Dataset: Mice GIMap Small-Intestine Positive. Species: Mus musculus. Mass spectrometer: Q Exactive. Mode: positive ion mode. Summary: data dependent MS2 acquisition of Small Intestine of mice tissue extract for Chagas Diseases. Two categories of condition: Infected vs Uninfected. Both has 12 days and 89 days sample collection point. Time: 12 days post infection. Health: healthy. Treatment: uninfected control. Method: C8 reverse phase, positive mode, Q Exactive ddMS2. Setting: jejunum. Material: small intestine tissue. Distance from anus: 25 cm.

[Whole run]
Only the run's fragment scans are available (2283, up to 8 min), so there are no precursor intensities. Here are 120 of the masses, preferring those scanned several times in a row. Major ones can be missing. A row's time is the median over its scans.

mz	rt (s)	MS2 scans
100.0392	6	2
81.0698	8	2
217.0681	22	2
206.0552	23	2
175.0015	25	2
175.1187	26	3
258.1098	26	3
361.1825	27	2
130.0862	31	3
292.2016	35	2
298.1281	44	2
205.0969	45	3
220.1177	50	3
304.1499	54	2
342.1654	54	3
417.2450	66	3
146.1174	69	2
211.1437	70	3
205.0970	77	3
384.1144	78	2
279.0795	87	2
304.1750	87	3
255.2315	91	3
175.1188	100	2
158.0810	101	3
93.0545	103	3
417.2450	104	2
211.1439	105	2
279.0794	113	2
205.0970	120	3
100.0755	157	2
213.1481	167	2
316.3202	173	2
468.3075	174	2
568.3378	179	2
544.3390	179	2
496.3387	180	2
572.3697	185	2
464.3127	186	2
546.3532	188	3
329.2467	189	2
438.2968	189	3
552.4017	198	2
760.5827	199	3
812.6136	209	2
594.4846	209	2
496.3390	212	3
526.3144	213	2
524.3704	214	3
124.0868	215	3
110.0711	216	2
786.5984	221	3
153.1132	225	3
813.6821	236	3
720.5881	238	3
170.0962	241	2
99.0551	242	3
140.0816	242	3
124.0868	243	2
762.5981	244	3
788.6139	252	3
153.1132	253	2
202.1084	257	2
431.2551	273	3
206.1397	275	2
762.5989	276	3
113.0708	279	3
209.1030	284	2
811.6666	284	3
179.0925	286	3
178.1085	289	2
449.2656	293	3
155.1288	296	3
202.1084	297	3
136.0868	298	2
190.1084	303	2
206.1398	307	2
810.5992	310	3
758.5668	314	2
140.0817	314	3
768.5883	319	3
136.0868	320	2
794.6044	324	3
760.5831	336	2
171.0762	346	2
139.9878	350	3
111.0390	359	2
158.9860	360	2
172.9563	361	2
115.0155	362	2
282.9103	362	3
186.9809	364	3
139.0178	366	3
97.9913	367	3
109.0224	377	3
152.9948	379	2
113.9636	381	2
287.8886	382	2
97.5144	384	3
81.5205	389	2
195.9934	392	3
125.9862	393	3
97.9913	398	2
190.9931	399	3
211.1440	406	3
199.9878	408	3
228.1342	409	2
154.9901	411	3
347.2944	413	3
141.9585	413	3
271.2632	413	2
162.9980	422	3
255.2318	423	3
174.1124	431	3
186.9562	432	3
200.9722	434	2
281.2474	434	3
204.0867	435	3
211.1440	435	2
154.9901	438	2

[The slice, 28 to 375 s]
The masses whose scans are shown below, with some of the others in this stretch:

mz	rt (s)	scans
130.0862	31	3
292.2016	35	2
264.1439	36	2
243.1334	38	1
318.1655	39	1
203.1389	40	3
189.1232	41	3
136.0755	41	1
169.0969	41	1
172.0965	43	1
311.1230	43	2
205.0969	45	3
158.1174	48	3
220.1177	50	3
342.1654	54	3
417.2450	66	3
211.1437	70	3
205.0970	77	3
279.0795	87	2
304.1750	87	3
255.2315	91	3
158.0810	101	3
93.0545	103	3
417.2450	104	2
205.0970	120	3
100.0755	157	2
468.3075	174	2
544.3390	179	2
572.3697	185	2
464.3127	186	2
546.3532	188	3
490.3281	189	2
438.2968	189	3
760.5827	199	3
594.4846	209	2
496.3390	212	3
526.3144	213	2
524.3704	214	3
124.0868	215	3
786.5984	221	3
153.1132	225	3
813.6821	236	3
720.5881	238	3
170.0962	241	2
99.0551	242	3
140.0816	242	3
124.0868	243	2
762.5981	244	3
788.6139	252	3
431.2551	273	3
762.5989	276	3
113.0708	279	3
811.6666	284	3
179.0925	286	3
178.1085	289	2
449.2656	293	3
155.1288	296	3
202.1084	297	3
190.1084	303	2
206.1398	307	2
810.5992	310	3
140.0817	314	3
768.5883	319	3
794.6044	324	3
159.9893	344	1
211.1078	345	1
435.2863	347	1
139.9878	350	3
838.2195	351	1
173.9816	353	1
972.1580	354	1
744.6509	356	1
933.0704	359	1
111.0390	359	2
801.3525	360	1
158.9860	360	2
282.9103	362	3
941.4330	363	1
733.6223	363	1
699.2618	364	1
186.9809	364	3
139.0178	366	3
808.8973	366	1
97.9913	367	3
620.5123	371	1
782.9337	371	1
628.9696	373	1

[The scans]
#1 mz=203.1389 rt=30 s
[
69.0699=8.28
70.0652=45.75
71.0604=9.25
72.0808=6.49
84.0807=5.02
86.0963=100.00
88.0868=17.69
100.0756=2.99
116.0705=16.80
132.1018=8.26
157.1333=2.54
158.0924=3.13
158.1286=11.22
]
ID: Likely formula C9H18N2O3 ([M+H]+, ion C9H19N2O3+). Estimated probability 0.95. Likely class: Carboxylic acids and derivatives.
Annotated peaks:
69.0699 C5H9+
70.0652 C4H8N+
71.0604 C3H7N2+
72.0808 C4H10N+
84.0807 C5H10N+
86.0963 C5H12N+
116.0705 C5H10NO2+ (loss of C4H9NO)
132.1018 C6H14NO2+ (loss of C3H5NO)
Structure candidates for C9H18N2O3 [M+H]+, most likely first:
Ala-Ile, CCC(C)C(NC(=O)C(C)N)C(=O)O (0.13)
Ala-Leu, CC(C)CC(NC(=O)C(C)N)C(=O)O (0.04)
not listed (0.83)

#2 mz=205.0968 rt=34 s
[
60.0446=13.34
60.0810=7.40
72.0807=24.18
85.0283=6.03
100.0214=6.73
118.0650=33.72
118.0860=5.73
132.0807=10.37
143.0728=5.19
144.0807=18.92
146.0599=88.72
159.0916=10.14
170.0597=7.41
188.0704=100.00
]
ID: Formula C11H12N2O2, ion [M+H]+. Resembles Tryptophan (NC(Cc1c[nH]c2ccccc12)C(=O)O) but not peak for peak; possibly an isomer.
Annotated peaks:
118.0650 C8H8N+ (loss of C3H5NO2)
132.0807 C9H10N+ (loss of C2H3NO2)
144.0807 C10H10N+ (loss of CH3NO2)
146.0599 C9H8NO+ (loss of C2H5NO)
159.0916 C10H11N2+ (loss of CH2O2)
170.0597 C11H8NO+ (loss of H2O + NH3)
188.0704 C11H10NO2+ (loss of NH3)

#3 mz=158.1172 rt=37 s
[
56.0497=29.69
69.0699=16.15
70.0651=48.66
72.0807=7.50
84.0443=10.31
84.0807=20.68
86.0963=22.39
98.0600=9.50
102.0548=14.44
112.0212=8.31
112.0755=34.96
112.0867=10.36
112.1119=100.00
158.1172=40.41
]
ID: Composition C8H16NO2+; not identified further. Estimated probability 0.96.
Annotated peaks:
56.0497 C3H6N+
69.0699 C5H9+ (loss of C3H7NO2)
70.0651 C4H8N+ (loss of C4H8O2)
72.0807 C4H10N+ (loss of C4H6O2)
84.0443 C4H6NO+ (loss of C4H10O)
84.0807 C5H10N+ (loss of C3H6O2)
86.0963 C5H12N+ (loss of C3H4O2)
98.0600 C5H8NO+ (loss of C3H8O)
102.0548 C4H8NO2+ (loss of C4H8)
112.0755 C6H10NO+ (loss of C2H6O)
112.1119 C7H14N+ (loss of CH2O2)
158.1172 C8H16NO2+ (precursor)

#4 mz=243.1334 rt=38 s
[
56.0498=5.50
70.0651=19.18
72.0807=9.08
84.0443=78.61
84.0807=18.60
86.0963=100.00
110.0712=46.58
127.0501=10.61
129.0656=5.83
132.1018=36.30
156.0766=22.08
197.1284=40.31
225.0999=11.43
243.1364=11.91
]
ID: Composition C11H19N2O4+; not identified further. Estimated probability 1.00. Likely class: Carboxylic acids and derivatives.
Annotated peaks:
56.0498 C3H6N+
70.0651 C4H8N+
72.0807 C4H10N+
84.0443 C4H6NO+
84.0807 C5H10N+
86.0963 C5H12N+
127.0501 C5H7N2O2+
129.0656 C5H9N2O2+
132.1018 C6H14NO2+
197.1284 C10H17N2O2+ (loss of CH2O2)
225.0999 C11H15NO4+•
243.1364 C11H19N2O4+ (precursor)

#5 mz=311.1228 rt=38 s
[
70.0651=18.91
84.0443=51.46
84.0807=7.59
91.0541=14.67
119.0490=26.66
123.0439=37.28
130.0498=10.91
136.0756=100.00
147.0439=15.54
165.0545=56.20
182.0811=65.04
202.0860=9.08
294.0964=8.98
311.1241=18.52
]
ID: [M+H]+ of Glutamyltyrosine (C14H18N2O6); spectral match. NC(CCC(O)=NC(Cc1ccc(O)cc1)C(=O)O)C(=O)O.
Annotated peaks:
84.0443 C4H6NO+
91.0541 C7H7+ benzyl/tropylium
119.0490 C8H7O+
123.0439 C7H7O2+
130.0498 C5H8NO3+
136.0756 C8H10NO+ tyrosine immonium
147.0439 C9H7O2+
165.0545 C9H9O3+ (*C(Cc1ccc(O)cc1)C(=O)O)
182.0811 C9H12NO3+
202.0860 C12H12NO2+
294.0964 C14H16NO6+ (loss of NH3)
311.1241 C14H19N2O6+ (precursor)

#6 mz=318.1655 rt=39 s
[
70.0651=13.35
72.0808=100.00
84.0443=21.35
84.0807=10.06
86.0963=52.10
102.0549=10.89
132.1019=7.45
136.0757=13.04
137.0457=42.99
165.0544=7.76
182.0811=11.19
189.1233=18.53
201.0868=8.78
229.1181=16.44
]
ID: Likely formula C13H23N3O6 ([M+H]+, ion C13H24N3O6+). Estimated probability 0.99.
Annotated peaks:
70.0651 C4H8N+
72.0808 C4H10N+
84.0443 C4H6NO+
84.0807 C5H10N+
86.0963 C5H12N+
102.0549 C4H8NO2+
132.1019 C6H14NO2+
136.0757 C8H10NO+
165.0544 C9H9O3+
182.0811 C9H12NO3+
189.1233 C8H17N2O3+
201.0868 C8H13N2O4+
229.1181 C10H17N2O4+ (loss of C3H7NO2)

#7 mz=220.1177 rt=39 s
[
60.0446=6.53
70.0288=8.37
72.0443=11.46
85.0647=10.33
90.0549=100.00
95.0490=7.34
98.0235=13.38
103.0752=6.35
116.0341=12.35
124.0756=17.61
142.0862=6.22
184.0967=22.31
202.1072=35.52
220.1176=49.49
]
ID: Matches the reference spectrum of pantothenic acid. Formula C9H17NO5, ion [M+H]+, structure C(CC(=O)O)NC(=O)C(O)C(C)(C)CO.
Annotated peaks:
70.0288 C3H4NO+
72.0443 C3H6NO+
85.0647 C5H9O+
90.0549 C3H8NO2+
95.0490 C6H7O+
98.0235 C4H4NO2+
103.0752 C5H11O2+ (*C(O)C(C)(C)CO)
116.0341 C4H6NO3+ (*C(=O)NCCC(=O)O)
124.0756 C7H10NO+
142.0862 C7H12NO2+ (loss of C2H6O3)
184.0967 C9H14NO3+ (loss of 2 H2O)
202.1072 C9H16NO4+ (loss of H2O)
220.1176 C9H18NO5+ (precursor)

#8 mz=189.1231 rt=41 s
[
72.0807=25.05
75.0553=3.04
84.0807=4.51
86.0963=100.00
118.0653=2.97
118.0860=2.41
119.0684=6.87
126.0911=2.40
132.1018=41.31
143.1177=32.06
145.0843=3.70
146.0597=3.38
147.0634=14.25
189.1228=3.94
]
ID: Composition C8H17N2O3+; not identified further. Estimated probability 1.00.
Annotated peaks:
72.0807 C4H10N+
84.0807 C5H10N+
86.0963 C5H12N+
132.1018 C6H14NO2+ (loss of C2H3NO)
143.1177 C7H15N2O+ (loss of CH2O2)
189.1228 C8H17N2O3+ (precursor)

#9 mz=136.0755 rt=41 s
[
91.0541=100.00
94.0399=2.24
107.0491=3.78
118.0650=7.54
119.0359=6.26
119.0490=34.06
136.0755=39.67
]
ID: Composition C8H10NO+; not identified further. May be an in-source fragment. Estimated probability 1.00.
Annotated peaks:
91.0541 C7H7+ (loss of CH3NO)
118.0650 C8H8N+ (loss of H2O)
119.0490 C8H7O+ (loss of NH3)
136.0755 C8H10NO+ (precursor)

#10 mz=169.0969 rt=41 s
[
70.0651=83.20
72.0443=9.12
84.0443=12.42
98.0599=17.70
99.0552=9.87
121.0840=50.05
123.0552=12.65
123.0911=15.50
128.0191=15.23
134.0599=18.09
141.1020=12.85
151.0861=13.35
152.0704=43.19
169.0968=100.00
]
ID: Composition C8H13N2O2+; not identified further. Estimated probability 0.99.
Annotated peaks:
70.0651 C4H8N+ (loss of C4H5NO2)
72.0443 C3H6NO+ (loss of C5H7NO)
84.0443 C4H6NO+ (loss of C4H7NO)
98.0599 C5H8NO+ (loss of C3H5NO)
99.0552 C4H7N2O+ (loss of C4H6O)
123.0552 C6H7N2O+ (loss of C2H6O)
123.0911 C7H11N2+ (loss of CH2O2)
134.0599 C8H8NO+ (loss of H2O + NH3)
141.1020 C7H13N2O+ (loss of CO)
151.0861 C8H11N2O+ (loss of H2O)
152.0704 C8H10NO2+ (loss of NH3)
169.0968 C8H13N2O2+ (precursor)
Structure candidates for C8H12N2O2 [M+H]+, most likely first:
Cyclo(-Ala-Pro), CC1N=C(O)C2CCCN2C1=O (0.48)
not listed (0.52)

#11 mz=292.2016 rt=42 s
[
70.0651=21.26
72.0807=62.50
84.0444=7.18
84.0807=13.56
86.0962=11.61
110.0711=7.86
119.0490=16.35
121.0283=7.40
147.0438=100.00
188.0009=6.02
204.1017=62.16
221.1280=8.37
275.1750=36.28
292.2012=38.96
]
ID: Composition C16H26N3O2+; not identified further. Estimated probability 1.00.
Annotated peaks:
70.0651 C4H8N+
72.0807 C4H10N+
84.0444 C4H6NO+
84.0807 C5H10N+
86.0962 C5H12N+
110.0711 C5H8N3+
119.0490 C8H7O+
121.0283 C7H5O2+
147.0438 C9H7O2+
204.1017 C12H14NO2+ (loss of C4H12N2)
221.1280 C12H17N2O2+ (loss of C4H9N)
275.1750 C16H23N2O2+ (loss of NH3)
292.2012 C16H26N3O2+ (precursor)

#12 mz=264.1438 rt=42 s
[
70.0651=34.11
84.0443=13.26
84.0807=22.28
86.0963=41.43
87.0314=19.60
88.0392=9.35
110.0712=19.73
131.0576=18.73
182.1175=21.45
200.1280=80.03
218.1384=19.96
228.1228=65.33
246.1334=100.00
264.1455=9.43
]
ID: Likely formula C11H21NO6 ([M+H]+, ion C11H22NO6+). Estimated probability 0.99.
Annotated peaks:
70.0651 C4H8N+
84.0443 C4H6NO+
84.0807 C5H10N+
86.0963 C5H12N+
88.0392 C3H6NO2+
182.1175 C10H16NO2+
200.1280 C10H18NO3+ (loss of CH2O2 + H2O)
218.1384 C10H20NO4+ (loss of CH2O2)
228.1228 C11H18NO4+ (loss of 2 H2O)
246.1334 C11H20NO5+ (loss of H2O)
264.1455 C11H22NO6+ (precursor)
Structure candidates for C11H21NO6 [M+H]+, most likely first:
CC(C)CC(NCC(=O)C(O)C(O)CO)C(=O)O (0.42)
CC(C)CC(NCC1(O)OCC(O)C1O)C(=O)O (in silico) (0.06)
CCC(C)C(NCC(=O)C(O)C(O)CO)C(=O)O (0.04)
not listed (0.48)

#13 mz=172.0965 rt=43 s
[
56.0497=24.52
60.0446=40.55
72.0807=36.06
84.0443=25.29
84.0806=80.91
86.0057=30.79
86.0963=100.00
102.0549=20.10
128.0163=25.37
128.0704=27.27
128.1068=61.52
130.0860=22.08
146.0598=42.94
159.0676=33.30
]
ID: Composition C8H14NO3+; not identified further. Estimated probability 0.98.
Annotated peaks:
56.0497 C3H6N+
60.0446 C2H6NO+
72.0807 C4H10N+
84.0443 C4H6NO+ (loss of C4H8O2)
84.0806 C5H10N+ (loss of C3H4O3)
86.0963 C5H12N+ (loss of C3H2O3)
102.0549 C4H8NO2+ (loss of C4H6O)
128.0704 C6H10NO2+ (loss of C2H4O)
128.1068 C7H14NO+ (loss of CO2)
130.0860 C6H12NO2+ (loss of C2H2O)

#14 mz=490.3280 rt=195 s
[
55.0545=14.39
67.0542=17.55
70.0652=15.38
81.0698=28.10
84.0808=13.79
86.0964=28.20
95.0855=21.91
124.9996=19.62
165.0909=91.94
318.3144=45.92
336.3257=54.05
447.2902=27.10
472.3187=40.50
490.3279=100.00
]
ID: Probably LPE O-20:3, C25H48NO6P, as [M+H]+. Estimated probability 0.74.
Annotated peaks:
55.0545 C4H7+
67.0542 C5H7+
70.0652 C4H8N+
81.0698 C6H9+
84.0808 C5H10N+
86.0964 C5H12N+
95.0855 C7H11+
124.9996 C2H6O4P+
165.0909 C10H13O2+
318.3144 C22H40N+
336.3257 C22H42NO+
472.3187 C25H47NO5P+ (loss of H2O)
490.3279 C25H49NO6P+ (precursor)

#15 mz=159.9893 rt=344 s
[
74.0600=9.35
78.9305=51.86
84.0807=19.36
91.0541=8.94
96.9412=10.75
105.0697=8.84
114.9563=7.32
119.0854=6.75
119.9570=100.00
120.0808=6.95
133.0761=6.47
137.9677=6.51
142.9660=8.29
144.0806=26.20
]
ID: Reads as inorganic or metal-containing ion. A better scan would help confirm this. Estimated probability 0.78.

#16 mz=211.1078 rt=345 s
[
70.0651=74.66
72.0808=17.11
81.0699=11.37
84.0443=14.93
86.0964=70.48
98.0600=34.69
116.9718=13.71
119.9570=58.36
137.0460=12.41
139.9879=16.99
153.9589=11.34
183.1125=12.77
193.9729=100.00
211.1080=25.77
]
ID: Best ion formula, uncertain: C10H15N2O3+. Estimated probability 0.69.
Annotated peaks:
70.0651 C4H8N+
72.0808 C4H10N+
81.0699 C6H9+
84.0443 C4H6NO+
86.0964 C5H12N+
98.0600 C5H8NO+
137.0460 C7H7NO2+•
183.1125 C9H15N2O2+ (loss of CO)
211.1080 C10H15N2O3+ (precursor)

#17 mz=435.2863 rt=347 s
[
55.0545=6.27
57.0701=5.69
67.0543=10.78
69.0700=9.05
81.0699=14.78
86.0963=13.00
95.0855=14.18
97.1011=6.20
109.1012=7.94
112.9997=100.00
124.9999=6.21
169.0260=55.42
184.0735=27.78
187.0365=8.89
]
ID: Fragments with one fitting formula: 109.1012 C8H13+, 97.1011 C7H13+, 95.0855 C7H11+, 86.0963 C5H12N+, 81.0699 C6H9+, 69.0700 C5H9+, 67.0543 C5H7+, 57.0701 C4H9+, 55.0545 C4H7+. No confident formula. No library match.

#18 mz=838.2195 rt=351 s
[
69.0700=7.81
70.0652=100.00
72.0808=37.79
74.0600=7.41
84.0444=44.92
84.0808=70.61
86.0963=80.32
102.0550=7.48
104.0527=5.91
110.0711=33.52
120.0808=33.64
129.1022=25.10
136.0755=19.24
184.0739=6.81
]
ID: Fragments with one fitting formula: 136.0755 C8H10NO+, 129.1022 C6H13N2O+, 120.0808 C8H10N+, 110.0711 C5H8N3+, 102.0550 C4H8NO2+, 86.0963 C5H12N+, 84.0808 C5H10N+, 84.0444 C4H6NO+, 74.0600 C3H8NO+, 72.0808 C4H10N+, 70.0652 C4H8N+, 69.0700 C5H9+. Often a marker: 136.0755 (tyrosine immonium), 120.0808 (phenylalanine immonium), 110.0711 (histidine immonium); isomers are possible. No confident formula. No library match.

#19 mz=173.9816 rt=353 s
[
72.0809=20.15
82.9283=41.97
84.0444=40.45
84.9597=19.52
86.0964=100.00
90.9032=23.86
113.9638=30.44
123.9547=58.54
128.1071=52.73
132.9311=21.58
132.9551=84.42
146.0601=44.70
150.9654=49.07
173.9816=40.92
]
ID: No confident formula. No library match.

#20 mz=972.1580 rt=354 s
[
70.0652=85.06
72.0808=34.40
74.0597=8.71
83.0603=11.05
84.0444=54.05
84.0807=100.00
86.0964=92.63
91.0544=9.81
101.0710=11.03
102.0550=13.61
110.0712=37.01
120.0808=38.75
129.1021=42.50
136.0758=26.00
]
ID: Fragments with one fitting formula: 136.0758 C8H10NO+, 129.1021 C6H13N2O+, 120.0808 C8H10N+, 110.0712 C5H8N3+, 102.0550 C4H8NO2+, 101.0710 C4H9N2O+, 91.0544 C7H7+, 86.0964 C5H12N+, 84.0807 C5H10N+, 84.0444 C4H6NO+, 83.0603 C4H7N2+, 74.0597 C3H8NO+, 72.0808 C4H10N+, 70.0652 C4H8N+. Often a marker: 136.0758 (tyrosine immonium), 120.0808 (phenylalanine immonium), 110.0712 (histidine immonium); isomers are possible. No confident formula. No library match.

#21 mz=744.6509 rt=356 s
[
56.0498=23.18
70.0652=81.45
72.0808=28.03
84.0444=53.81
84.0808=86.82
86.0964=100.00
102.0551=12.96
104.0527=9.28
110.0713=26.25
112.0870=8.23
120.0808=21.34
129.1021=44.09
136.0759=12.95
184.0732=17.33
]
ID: Fragments with one fitting formula: 136.0759 C8H10NO+, 129.1021 C6H13N2O+, 120.0808 C8H10N+, 110.0713 C5H8N3+, 102.0551 C4H8NO2+, 86.0964 C5H12N+, 84.0808 C5H10N+, 84.0444 C4H6NO+, 72.0808 C4H10N+, 70.0652 C4H8N+, 56.0498 C3H6N+. Often a marker: 120.0808 (phenylalanine immonium), 110.0713 (histidine immonium), 84.0808 (lysine or pipecolate immonium); isomers are possible. No confident formula. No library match.

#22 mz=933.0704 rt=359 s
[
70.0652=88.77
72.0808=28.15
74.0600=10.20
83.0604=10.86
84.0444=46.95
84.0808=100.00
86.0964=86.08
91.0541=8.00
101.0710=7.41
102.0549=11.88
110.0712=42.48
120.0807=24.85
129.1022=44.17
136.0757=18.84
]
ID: Fragments with one fitting formula: 136.0757 C8H10NO+, 129.1022 C6H13N2O+, 120.0807 C8H10N+, 110.0712 C5H8N3+, 102.0549 C4H8NO2+, 101.0710 C4H9N2O+, 91.0541 C7H7+, 86.0964 C5H12N+, 84.0808 C5H10N+, 84.0444 C4H6NO+, 83.0604 C4H7N2+, 74.0600 C3H8NO+, 72.0808 C4H10N+, 70.0652 C4H8N+. Often a marker: 136.0757 (tyrosine immonium), 120.0807 (phenylalanine immonium), 110.0712 (histidine immonium); isomers are possible. No confident formula. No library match.

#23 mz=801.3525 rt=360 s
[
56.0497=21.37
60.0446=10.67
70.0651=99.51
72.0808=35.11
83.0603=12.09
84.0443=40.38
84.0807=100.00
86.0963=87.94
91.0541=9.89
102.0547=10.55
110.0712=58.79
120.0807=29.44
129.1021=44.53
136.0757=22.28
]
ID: Fragments with one fitting formula: 136.0757 C8H10NO+, 129.1021 C6H13N2O+, 120.0807 C8H10N+, 110.0712 C5H8N3+, 102.0547 C4H8NO2+, 91.0541 C7H7+, 86.0963 C5H12N+, 84.0807 C5H10N+, 84.0443 C4H6NO+, 83.0603 C4H7N2+, 72.0808 C4H10N+, 70.0651 C4H8N+, 60.0446 C2H6NO+, 56.0497 C3H6N+. Often a marker: 136.0757 (tyrosine immonium), 120.0807 (phenylalanine immonium), 110.0712 (histidine immonium); isomers are possible. No confident formula. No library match.

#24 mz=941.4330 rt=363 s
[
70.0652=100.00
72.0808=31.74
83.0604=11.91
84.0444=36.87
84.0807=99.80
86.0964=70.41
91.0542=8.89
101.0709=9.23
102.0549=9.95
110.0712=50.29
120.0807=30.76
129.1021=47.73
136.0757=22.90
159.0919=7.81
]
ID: Fragments with one fitting formula: 159.0919 C10H11N2+, 136.0757 C8H10NO+, 129.1021 C6H13N2O+, 120.0807 C8H10N+, 110.0712 C5H8N3+, 102.0549 C4H8NO2+, 101.0709 C4H9N2O+, 91.0542 C7H7+, 86.0964 C5H12N+, 84.0807 C5H10N+, 84.0444 C4H6NO+, 83.0604 C4H7N2+, 72.0808 C4H10N+, 70.0652 C4H8N+. Often a marker: 136.0757 (tyrosine immonium), 120.0807 (phenylalanine immonium), 110.0712 (histidine immonium); isomers are possible. No confident formula. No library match.

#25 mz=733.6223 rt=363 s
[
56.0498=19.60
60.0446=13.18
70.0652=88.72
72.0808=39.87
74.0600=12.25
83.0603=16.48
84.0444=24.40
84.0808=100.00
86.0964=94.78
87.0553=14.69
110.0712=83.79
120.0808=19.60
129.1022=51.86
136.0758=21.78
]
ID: Fragments with one fitting formula: 136.0758 C8H10NO+, 129.1022 C6H13N2O+, 120.0808 C8H10N+, 110.0712 C5H8N3+, 87.0553 C3H7N2O+, 86.0964 C5H12N+, 84.0808 C5H10N+, 84.0444 C4H6NO+, 83.0603 C4H7N2+, 74.0600 C3H8NO+, 72.0808 C4H10N+, 70.0652 C4H8N+, 60.0446 C2H6NO+, 56.0498 C3H6N+. Often a marker: 136.0758 (tyrosine immonium), 120.0808 (phenylalanine immonium), 110.0712 (histidine immonium); isomers are possible. No confident formula. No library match.

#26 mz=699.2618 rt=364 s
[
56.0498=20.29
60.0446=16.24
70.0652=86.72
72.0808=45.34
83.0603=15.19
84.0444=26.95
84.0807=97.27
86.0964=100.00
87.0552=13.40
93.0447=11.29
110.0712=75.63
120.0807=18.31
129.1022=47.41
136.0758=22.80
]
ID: Fragments with one fitting formula: 136.0758 C8H10NO+, 129.1022 C6H13N2O+, 120.0807 C8H10N+, 110.0712 C5H8N3+, 93.0447 C5H5N2+, 87.0552 C3H7N2O+, 86.0964 C5H12N+, 84.0807 C5H10N+, 84.0444 C4H6NO+, 83.0603 C4H7N2+, 72.0808 C4H10N+, 70.0652 C4H8N+, 60.0446 C2H6NO+, 56.0498 C3H6N+. Often a marker: 136.0758 (tyrosine immonium), 120.0807 (phenylalanine immonium), 110.0712 (histidine immonium); isomers are possible. No confident formula. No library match.

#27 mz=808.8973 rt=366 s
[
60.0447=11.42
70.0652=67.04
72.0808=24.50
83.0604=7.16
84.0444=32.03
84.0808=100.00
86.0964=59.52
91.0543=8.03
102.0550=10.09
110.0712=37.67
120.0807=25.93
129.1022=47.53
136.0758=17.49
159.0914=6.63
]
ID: Fragments with one fitting formula: 159.0914 C10H11N2+, 136.0758 C8H10NO+, 129.1022 C6H13N2O+, 120.0807 C8H10N+, 110.0712 C5H8N3+, 102.0550 C4H8NO2+, 91.0543 C7H7+, 86.0964 C5H12N+, 84.0808 C5H10N+, 84.0444 C4H6NO+, 83.0604 C4H7N2+, 72.0808 C4H10N+, 70.0652 C4H8N+, 60.0447 C2H6NO+. Often a marker: 136.0758 (tyrosine immonium), 120.0807 (phenylalanine immonium), 110.0712 (histidine immonium); isomers are possible. No confident formula. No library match.

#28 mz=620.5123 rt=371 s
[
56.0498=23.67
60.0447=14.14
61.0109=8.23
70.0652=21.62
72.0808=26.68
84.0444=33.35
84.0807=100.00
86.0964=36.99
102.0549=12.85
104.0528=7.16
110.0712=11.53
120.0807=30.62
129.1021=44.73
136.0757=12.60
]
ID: Fragments with one fitting formula: 136.0757 C8H10NO+, 129.1021 C6H13N2O+, 120.0807 C8H10N+, 110.0712 C5H8N3+, 102.0549 C4H8NO2+, 86.0964 C5H12N+, 84.0807 C5H10N+, 84.0444 C4H6NO+, 72.0808 C4H10N+, 70.0652 C4H8N+, 60.0447 C2H6NO+, 56.0498 C3H6N+. Often a marker: 120.0807 (phenylalanine immonium), 86.0964 (leucine or isoleucine immonium), 84.0807 (lysine or pipecolate immonium); isomers are possible. No confident formula. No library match.

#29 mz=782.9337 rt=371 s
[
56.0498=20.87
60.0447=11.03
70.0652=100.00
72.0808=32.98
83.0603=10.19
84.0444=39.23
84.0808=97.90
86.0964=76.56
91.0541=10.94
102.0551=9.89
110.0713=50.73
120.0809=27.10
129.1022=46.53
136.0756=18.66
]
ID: Fragments with one fitting formula: 136.0756 C8H10NO+, 129.1022 C6H13N2O+, 120.0809 C8H10N+, 110.0713 C5H8N3+, 102.0551 C4H8NO2+, 91.0541 C7H7+, 86.0964 C5H12N+, 84.0808 C5H10N+, 84.0444 C4H6NO+, 83.0603 C4H7N2+, 72.0808 C4H10N+, 70.0652 C4H8N+, 60.0447 C2H6NO+, 56.0498 C3H6N+. Often a marker: 136.0756 (tyrosine immonium), 120.0809 (phenylalanine immonium), 110.0713 (histidine immonium); isomers are possible. No confident formula. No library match.

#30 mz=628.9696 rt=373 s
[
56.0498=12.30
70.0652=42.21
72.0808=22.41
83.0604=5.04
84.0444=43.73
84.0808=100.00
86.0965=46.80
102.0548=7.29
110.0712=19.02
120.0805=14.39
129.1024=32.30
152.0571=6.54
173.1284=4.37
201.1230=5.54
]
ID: Fragments with one fitting formula: 129.1024 C6H13N2O+, 120.0805 C8H10N+, 110.0712 C5H8N3+, 102.0548 C4H8NO2+, 86.0965 C5H12N+, 84.0808 C5H10N+, 84.0444 C4H6NO+, 83.0604 C4H7N2+, 72.0808 C4H10N+, 70.0652 C4H8N+, 56.0498 C3H6N+. Often a marker: 110.0712 (histidine immonium), 86.0965 (leucine or isoleucine immonium), 84.0808 (lysine or pipecolate immonium); isomers are possible. No confident formula. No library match.

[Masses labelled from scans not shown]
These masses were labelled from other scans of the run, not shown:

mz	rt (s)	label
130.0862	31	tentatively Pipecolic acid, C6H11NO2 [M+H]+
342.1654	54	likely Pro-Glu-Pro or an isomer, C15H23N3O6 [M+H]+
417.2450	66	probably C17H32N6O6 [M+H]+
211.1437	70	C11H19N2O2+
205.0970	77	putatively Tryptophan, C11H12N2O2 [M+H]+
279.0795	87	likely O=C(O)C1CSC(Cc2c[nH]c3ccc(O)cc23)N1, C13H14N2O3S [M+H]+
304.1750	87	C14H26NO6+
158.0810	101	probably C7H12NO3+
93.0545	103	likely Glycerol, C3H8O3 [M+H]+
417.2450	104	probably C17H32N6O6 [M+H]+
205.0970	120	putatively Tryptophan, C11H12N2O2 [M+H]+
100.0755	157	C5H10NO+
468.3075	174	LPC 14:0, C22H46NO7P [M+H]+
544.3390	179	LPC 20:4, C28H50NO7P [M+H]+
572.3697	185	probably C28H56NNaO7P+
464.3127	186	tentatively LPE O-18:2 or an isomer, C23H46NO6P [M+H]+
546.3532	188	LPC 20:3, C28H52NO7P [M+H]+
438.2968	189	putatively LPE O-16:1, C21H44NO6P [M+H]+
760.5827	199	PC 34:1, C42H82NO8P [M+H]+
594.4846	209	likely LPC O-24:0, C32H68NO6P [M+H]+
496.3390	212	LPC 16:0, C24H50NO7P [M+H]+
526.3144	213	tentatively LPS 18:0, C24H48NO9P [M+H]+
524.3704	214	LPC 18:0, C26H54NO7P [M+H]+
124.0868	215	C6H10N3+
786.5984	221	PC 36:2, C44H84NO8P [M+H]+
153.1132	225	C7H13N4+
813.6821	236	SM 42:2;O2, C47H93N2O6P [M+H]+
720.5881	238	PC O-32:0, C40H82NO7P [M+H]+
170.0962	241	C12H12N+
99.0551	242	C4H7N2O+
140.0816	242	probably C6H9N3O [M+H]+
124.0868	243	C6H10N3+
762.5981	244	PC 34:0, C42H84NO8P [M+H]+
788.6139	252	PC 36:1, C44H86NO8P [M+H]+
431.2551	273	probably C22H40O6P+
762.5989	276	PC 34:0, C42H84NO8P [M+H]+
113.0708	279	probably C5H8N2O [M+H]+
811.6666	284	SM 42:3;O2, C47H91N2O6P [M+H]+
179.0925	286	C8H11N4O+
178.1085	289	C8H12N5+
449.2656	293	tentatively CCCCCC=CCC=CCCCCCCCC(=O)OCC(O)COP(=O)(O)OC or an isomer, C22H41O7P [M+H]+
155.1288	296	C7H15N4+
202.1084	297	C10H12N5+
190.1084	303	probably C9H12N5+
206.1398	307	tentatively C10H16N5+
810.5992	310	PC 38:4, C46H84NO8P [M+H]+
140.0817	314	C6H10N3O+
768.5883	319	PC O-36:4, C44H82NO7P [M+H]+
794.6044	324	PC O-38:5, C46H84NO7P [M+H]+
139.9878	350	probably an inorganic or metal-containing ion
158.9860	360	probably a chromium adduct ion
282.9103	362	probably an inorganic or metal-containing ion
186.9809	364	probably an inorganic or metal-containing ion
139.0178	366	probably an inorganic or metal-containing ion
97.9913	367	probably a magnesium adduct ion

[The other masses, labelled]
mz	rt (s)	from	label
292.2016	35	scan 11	C16H26N3O2+
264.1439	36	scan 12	probably C11H21NO6 [M+H]+
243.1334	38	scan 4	C11H19N2O4+
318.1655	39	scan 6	probably C13H23N3O6 [M+H]+
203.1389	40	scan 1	probably C9H18N2O3 [M+H]+
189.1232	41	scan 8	C8H17N2O3+
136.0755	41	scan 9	C8H10NO+
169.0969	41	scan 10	C8H13N2O2+
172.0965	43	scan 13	C8H14NO3+
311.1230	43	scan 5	putatively Glutamyltyrosine, C14H18N2O6 [M+H]+
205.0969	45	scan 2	tentatively Tryptophan or an isomer, C11H12N2O2 [M+H]+
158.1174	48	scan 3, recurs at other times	C8H16NO2+ (perhaps background, or a peak's tail)
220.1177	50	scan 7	putatively pantothenic acid, C9H17NO5 [M+H]+
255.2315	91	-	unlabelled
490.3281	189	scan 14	likely LPE O-20:3, C25H48NO6P [M+H]+
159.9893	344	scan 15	probably an inorganic or metal-containing ion
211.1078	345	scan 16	tentatively C10H15N2O3+
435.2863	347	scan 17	unlabelled
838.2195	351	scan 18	unlabelled
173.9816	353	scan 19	unlabelled
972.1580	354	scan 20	unlabelled
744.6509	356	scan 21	unlabelled
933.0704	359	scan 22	unlabelled
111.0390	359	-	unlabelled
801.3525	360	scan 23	unlabelled
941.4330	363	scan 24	unlabelled
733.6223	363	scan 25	unlabelled
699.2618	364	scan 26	unlabelled
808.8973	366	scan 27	unlabelled
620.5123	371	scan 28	unlabelled
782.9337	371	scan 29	unlabelled
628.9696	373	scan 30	unlabelled